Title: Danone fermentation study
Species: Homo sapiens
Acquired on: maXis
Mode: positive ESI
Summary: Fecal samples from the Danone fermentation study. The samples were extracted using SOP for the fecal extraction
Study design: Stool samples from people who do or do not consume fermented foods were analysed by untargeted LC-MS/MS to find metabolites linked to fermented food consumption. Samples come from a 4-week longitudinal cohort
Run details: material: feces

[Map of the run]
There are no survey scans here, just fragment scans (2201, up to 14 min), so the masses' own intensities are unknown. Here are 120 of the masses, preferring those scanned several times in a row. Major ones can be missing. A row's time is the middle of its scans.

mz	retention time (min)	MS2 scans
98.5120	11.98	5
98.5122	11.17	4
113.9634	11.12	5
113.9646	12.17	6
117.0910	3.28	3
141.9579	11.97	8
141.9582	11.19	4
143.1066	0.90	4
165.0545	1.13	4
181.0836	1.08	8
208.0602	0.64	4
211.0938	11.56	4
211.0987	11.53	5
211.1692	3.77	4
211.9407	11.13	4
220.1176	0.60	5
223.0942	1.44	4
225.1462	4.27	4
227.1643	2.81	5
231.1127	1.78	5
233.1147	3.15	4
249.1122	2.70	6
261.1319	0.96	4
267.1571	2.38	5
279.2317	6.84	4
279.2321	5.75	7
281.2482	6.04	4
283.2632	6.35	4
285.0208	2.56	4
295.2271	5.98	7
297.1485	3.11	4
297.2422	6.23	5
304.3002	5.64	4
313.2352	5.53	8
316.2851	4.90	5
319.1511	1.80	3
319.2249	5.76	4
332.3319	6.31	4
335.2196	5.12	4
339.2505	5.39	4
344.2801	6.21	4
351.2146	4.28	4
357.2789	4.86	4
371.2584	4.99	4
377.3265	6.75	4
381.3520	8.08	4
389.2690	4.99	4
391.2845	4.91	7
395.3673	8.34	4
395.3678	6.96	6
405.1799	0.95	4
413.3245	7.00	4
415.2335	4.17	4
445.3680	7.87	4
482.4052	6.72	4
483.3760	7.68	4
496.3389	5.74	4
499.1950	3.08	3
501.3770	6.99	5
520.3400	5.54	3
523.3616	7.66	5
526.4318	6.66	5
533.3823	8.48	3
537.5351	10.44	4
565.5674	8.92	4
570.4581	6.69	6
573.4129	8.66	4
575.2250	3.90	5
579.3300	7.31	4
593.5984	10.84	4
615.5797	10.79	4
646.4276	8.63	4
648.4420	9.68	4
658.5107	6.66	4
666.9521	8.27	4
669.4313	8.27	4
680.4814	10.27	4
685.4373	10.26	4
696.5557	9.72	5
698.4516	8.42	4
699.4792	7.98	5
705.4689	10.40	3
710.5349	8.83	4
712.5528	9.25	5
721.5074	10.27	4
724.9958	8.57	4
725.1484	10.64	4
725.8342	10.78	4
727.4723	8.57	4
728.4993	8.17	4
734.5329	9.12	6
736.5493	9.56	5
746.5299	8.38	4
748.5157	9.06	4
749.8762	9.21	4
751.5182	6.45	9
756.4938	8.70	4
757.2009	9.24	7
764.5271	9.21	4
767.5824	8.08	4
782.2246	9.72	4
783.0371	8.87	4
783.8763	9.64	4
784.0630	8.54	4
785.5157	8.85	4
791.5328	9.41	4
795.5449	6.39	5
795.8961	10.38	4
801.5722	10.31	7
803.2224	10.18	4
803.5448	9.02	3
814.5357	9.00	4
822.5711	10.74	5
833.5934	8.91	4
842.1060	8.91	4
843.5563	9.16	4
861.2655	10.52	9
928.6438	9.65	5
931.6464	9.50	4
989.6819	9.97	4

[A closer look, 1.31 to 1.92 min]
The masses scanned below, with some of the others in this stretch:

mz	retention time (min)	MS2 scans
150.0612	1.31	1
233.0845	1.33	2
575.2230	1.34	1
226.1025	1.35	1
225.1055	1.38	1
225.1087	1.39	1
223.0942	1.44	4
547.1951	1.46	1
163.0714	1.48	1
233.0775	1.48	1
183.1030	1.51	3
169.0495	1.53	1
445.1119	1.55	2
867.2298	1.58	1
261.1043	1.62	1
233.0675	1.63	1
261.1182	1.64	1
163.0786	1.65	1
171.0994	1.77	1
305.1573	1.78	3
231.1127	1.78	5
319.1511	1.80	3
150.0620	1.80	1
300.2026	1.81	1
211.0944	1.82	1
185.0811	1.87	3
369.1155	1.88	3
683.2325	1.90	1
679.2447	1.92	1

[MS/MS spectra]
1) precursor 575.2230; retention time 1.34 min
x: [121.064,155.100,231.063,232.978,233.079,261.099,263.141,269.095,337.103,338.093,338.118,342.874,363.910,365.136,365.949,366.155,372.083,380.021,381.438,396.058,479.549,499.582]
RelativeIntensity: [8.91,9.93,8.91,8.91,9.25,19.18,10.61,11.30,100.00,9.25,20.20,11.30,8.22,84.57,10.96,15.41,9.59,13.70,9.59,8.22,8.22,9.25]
Ion formula probably C31H36NaO9+. A better scan would help confirm this.

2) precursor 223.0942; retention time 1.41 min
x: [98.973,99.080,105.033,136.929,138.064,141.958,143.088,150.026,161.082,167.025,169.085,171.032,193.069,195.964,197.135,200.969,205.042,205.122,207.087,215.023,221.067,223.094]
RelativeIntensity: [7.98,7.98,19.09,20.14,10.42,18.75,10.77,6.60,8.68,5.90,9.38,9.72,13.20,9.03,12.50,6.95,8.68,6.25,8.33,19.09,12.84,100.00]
Ion formula probably C10H16NaO4+. A better scan would help confirm this.

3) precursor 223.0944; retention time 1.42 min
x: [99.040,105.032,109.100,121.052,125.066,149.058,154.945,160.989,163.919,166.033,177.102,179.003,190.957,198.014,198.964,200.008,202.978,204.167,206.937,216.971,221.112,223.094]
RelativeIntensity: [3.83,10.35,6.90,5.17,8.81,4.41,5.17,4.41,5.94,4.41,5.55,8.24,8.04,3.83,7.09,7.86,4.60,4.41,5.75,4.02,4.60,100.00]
Ion formula probably C10H16NaO4+. A better scan would help confirm this.

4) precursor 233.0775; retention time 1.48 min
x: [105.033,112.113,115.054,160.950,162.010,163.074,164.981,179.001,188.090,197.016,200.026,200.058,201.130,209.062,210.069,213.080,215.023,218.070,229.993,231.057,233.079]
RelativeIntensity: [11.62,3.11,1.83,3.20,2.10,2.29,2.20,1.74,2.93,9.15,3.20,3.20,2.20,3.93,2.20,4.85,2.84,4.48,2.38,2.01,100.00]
Ion formula probably C11H14NaO4+. This ion alone may not settle the call.

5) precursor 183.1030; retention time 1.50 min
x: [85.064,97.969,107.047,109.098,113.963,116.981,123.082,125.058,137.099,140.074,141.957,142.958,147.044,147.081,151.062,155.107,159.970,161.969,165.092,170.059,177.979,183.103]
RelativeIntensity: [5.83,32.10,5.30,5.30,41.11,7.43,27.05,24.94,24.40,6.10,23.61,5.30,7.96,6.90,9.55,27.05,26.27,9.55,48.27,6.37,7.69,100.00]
Neutral losses: H2O to 165.092, C2H4O2 to 123.082. Fragments with one fitting formula: 155.107 C9H15O2+.

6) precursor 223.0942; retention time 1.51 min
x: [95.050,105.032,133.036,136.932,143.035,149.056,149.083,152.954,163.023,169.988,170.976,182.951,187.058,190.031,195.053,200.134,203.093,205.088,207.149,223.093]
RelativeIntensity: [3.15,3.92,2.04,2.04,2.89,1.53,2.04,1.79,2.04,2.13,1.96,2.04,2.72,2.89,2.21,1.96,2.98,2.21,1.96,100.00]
Ion formula probably C10H16NaO4+. A better scan would help confirm this.

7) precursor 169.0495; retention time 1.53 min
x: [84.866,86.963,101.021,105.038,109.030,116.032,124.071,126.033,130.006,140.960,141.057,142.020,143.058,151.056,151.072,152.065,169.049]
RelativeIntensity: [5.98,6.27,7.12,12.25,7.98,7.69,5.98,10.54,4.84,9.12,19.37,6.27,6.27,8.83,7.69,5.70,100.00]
Composition C8H9O4+; not identified further. A better scan would help confirm this.

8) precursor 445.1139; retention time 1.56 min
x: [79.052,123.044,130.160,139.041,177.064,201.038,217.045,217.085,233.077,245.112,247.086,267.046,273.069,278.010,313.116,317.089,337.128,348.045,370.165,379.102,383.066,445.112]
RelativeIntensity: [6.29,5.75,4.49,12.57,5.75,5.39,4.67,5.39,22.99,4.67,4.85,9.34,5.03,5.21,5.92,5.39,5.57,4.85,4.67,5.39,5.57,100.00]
Fragments with one fitting formula: 123.044 C7H7O2+.

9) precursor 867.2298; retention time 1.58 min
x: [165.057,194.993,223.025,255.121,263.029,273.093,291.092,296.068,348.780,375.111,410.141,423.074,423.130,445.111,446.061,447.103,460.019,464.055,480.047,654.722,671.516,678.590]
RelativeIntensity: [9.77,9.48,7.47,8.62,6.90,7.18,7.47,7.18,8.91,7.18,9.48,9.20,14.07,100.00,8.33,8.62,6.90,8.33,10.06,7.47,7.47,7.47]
Ion formula probably C40H44NaO20+. A better scan would help confirm this. (p = 0.81).
Peak formulas, by exact mass: m/z 273.093 C10H18NaO7+; m/z 291.092 C8H19O11+; m/z 423.074 C13H20NaO14+; m/z 445.111 C20H22NaO10+

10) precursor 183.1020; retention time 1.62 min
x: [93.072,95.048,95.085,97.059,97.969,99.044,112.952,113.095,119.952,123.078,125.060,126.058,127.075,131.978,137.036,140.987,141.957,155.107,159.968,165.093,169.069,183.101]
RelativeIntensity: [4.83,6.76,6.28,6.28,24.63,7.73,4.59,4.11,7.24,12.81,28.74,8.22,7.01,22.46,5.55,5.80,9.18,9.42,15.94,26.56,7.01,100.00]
Ion formula probably C10H15O3+.

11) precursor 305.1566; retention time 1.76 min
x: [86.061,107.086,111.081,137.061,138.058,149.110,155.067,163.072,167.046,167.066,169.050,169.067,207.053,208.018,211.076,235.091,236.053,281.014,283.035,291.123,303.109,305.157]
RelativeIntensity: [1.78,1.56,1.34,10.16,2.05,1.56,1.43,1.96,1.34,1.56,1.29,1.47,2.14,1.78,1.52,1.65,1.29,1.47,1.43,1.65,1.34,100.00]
Composition C12H26NaO7+; not identified further. This ion alone may not settle the call.

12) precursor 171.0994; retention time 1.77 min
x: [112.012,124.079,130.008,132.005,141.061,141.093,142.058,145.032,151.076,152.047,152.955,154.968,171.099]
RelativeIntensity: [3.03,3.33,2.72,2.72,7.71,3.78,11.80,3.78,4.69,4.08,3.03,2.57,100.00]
Ion formula probably C7H16NaO3+. A better scan would help confirm this.

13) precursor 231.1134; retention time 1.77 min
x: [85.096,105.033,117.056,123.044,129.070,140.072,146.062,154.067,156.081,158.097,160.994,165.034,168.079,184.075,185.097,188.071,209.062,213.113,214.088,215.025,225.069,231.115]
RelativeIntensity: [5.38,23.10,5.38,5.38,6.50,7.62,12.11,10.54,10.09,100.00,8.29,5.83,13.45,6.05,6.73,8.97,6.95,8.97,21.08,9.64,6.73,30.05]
Composition C13H15N2O2+; not identified further. A better scan would help confirm this. (p = 0.98).
Ranked candidates for C13H14N2O2 [M+H]+: Tetrahydroharman-3-carboxylic acid, CC1NC(C(=O)O)Cc2c1[nH]c1ccccc21: 0.19; something else: 0.81
Peak formulas, by exact mass: m/z 105.033 C7H5O+; m/z 123.044 C7H7O2+; m/z 129.070 C10H9+; m/z 156.081 C11H10N+; m/z 158.097 C11H12N+; m/z 184.075 C12H10NO+; m/z 188.071 C11H10NO2+; m/z 231.115 precursor

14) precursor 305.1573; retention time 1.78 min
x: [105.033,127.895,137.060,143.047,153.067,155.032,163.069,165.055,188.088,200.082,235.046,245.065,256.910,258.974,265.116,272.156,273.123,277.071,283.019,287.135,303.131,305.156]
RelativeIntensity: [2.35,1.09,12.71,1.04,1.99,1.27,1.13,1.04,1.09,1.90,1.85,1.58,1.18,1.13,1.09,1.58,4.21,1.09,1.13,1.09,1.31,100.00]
Tentatively Hexaethylene glycol, OCCOCCOCCOCCOCCOCCO (C12H26O7, [M+Na]+). This ion alone may not settle the call. (p = 0.54).
Peak formulas, by exact mass: m/z 105.033 C7H5O+; m/z 137.060 C8H9O2+; m/z 305.156 precursor

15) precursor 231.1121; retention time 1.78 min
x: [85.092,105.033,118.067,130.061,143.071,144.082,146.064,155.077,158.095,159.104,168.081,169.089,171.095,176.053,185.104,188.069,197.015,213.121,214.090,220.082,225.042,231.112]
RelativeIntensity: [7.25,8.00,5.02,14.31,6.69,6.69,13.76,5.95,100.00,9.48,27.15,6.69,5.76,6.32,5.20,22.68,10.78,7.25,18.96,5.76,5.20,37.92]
Composition C13H15N2O2+; not identified further. A better scan would help confirm this.

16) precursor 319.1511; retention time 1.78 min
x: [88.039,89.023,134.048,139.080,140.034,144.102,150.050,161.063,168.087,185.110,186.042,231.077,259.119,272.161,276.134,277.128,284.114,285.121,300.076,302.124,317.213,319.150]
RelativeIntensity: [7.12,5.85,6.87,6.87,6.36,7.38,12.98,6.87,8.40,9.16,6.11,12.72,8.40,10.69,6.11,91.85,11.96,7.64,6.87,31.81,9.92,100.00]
Neutral losses: NH3 to 302.124, H2O + NH3 to 284.114. Fragments with one fitting formula: 144.102 C7H14NO2+, 140.034 C6H6NO3+, 89.023 C3H5O3+.

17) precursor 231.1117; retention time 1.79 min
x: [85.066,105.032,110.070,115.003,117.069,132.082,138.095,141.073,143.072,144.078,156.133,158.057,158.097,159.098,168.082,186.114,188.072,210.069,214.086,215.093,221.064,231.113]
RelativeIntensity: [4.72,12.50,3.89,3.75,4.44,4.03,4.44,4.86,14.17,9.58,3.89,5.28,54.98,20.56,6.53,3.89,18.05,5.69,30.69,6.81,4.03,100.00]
Neutral losses: NH3 to 214.086.

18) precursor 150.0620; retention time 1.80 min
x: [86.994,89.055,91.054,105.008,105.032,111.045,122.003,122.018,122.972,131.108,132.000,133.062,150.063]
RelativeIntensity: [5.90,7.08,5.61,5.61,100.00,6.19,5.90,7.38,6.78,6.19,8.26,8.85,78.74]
Unassigned.

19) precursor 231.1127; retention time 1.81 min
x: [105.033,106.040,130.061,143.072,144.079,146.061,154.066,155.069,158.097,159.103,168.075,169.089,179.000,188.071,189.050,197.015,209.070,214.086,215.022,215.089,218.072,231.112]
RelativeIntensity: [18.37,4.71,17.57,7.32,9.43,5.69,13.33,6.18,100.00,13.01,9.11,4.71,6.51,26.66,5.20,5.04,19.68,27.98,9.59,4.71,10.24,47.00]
Composition C13H15N2O2+; not identified further.

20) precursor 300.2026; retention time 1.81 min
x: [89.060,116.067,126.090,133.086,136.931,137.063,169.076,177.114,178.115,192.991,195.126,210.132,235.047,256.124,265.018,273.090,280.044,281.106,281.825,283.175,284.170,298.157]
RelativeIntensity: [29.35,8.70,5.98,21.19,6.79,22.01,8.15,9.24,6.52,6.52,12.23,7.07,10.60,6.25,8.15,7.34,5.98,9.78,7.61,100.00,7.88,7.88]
Comes out with scan 14, and together they fit one molecule, C12H26O7, as [M+Na]+ there and [M+NH4]+ here. Tentatively Hexaethylene glycol, OCCOCCOCCOCCOCCOCCO (C12H26O7, [M+NH4]+). A better scan would help confirm this. (p = 0.54).
Ranked candidates for C12H26O7 [M+NH4]+: Hexaethylene glycol, OCCOCCOCCOCCOCCOCCO: 0.54; something else: 0.46
Peak formulas, by exact mass: m/z 89.060 C4H9O2+; m/z 133.086 C6H13O3+; m/z 195.126 C11H17NO2+•; m/z 283.175 C12H27O7+; m/z 284.170 C11H26NO7+

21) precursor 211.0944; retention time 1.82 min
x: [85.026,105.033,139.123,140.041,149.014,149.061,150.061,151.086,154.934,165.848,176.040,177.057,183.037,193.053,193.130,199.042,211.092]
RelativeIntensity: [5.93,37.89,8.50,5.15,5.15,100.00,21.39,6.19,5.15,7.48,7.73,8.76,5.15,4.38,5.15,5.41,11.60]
Ion formula probably C9H16NaO4+. A better scan would help confirm this.

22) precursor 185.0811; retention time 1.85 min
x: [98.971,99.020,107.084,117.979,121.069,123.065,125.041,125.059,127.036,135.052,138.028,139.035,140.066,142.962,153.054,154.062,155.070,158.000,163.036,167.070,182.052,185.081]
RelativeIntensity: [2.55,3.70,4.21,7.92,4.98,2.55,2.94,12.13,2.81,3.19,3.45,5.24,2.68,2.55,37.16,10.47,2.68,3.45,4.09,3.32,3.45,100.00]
Likely formula C9H12O4 ([M+H]+, ion C9H13O4+). (p = 0.90).
Ranked candidates for C9H12O4 [M+H]+: 3,4,5-Trimethoxyphenol, COc1cc(O)cc(OC)c1OC: 0.10; 2,4,5-trimethoxyphenol, COc1cc(OC)c(OC)cc1O: 0.09; 2,4,6-Trimethoxyphenol, COc1cc(OC)c(O)c(OC)c1: 0.04; something else: 0.77
Peak formulas, by exact mass: m/z 125.059 C7H9O2+; m/z 153.054 C8H9O3+; m/z 154.062 C8H10O3+•; m/z 155.070 C8H11O3+; m/z 167.070 C9H11O3+; m/z 185.081 precursor

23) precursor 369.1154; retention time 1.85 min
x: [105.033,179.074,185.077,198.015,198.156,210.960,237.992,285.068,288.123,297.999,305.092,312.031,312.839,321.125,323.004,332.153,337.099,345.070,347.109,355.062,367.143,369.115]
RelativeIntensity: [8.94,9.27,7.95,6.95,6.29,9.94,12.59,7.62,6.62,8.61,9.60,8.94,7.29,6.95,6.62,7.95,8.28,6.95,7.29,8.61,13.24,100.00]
Ion formula probably C15H22NaO9+.

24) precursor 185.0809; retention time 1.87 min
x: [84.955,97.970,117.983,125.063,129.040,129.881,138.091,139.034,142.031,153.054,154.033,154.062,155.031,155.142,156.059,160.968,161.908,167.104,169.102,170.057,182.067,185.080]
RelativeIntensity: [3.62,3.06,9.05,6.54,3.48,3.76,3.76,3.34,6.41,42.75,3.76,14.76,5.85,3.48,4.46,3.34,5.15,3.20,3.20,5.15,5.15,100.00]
Tentatively 3,4,5-Trimethoxyphenol, COc1cc(O)cc(OC)c1OC or a related isomer (C9H12O4, [M+H]+). (p = 0.56).
Ranked candidates for C9H12O4 [M+H]+: 3,4,5-Trimethoxyphenol, COc1cc(O)cc(OC)c1OC: 0.36; 2,4,5-trimethoxyphenol, COc1cc(OC)c(OC)cc1O: 0.09; 2,3,5-trimethoxyphenol, COc1cc(O)c(OC)c(OC)c1: 0.04; 2,4,6-Trimethoxyphenol, COc1cc(OC)c(O)c(OC)c1: 0.04; COc1cc(O)c(C)c(O)c1OC (in silico): 0.03; something else: 0.44
Peak formulas, by exact mass: m/z 153.054 C8H9O3+; m/z 154.062 C8H10O3+•; m/z 170.057 C8H10O4+•; m/z 185.080 precursor

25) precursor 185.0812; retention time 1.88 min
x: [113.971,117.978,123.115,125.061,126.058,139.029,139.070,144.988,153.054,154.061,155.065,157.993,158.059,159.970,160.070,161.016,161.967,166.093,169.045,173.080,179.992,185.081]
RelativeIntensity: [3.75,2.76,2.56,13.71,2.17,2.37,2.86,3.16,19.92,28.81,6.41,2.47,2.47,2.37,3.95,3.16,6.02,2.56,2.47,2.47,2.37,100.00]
Ion formula probably C9H13O4+.

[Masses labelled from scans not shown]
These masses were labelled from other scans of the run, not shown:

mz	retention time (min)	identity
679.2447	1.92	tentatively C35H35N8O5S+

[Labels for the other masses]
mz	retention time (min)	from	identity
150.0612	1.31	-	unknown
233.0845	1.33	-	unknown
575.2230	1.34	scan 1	tentatively C31H36NaO9+
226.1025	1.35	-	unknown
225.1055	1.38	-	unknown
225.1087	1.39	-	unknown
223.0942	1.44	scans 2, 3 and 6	tentatively C10H16NaO4+
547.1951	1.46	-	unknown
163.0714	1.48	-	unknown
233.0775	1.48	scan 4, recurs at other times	tentatively C11H14NaO4+ (perhaps background, or a peak's tail)
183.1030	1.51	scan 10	tentatively C10H15O3+
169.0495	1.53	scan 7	probably C8H9O4+
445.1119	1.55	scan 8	unknown
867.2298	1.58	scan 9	tentatively C40H44NaO20+
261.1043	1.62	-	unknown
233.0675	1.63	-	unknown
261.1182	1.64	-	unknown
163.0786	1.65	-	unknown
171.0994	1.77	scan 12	tentatively C7H16NaO3+
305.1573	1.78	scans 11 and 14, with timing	probably [M+Na]+ of the molecule that gives 300.2026 (tentatively Hexaethylene glycol), usually a lab contaminant
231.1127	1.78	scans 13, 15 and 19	probably C13H15N2O2+
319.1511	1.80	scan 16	unknown
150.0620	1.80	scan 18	unknown
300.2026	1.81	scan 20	tentatively Hexaethylene glycol, C12H26O7 [M+NH4]+, usually a lab contaminant
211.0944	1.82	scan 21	tentatively C9H16NaO4+
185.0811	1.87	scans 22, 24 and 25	tentatively 3,4,5-Trimethoxyphenol or an isomer, C9H12O4 [M+H]+
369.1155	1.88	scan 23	tentatively C15H22NaO9+
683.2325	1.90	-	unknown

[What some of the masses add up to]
- At 1.81 min, 2 masses probably come from one molecule, tentatively Hexaethylene glycol (C12H26O7), usually a lab contaminant: 300.2026 [M+NH4]+ and 305.1573 [M+Na]+.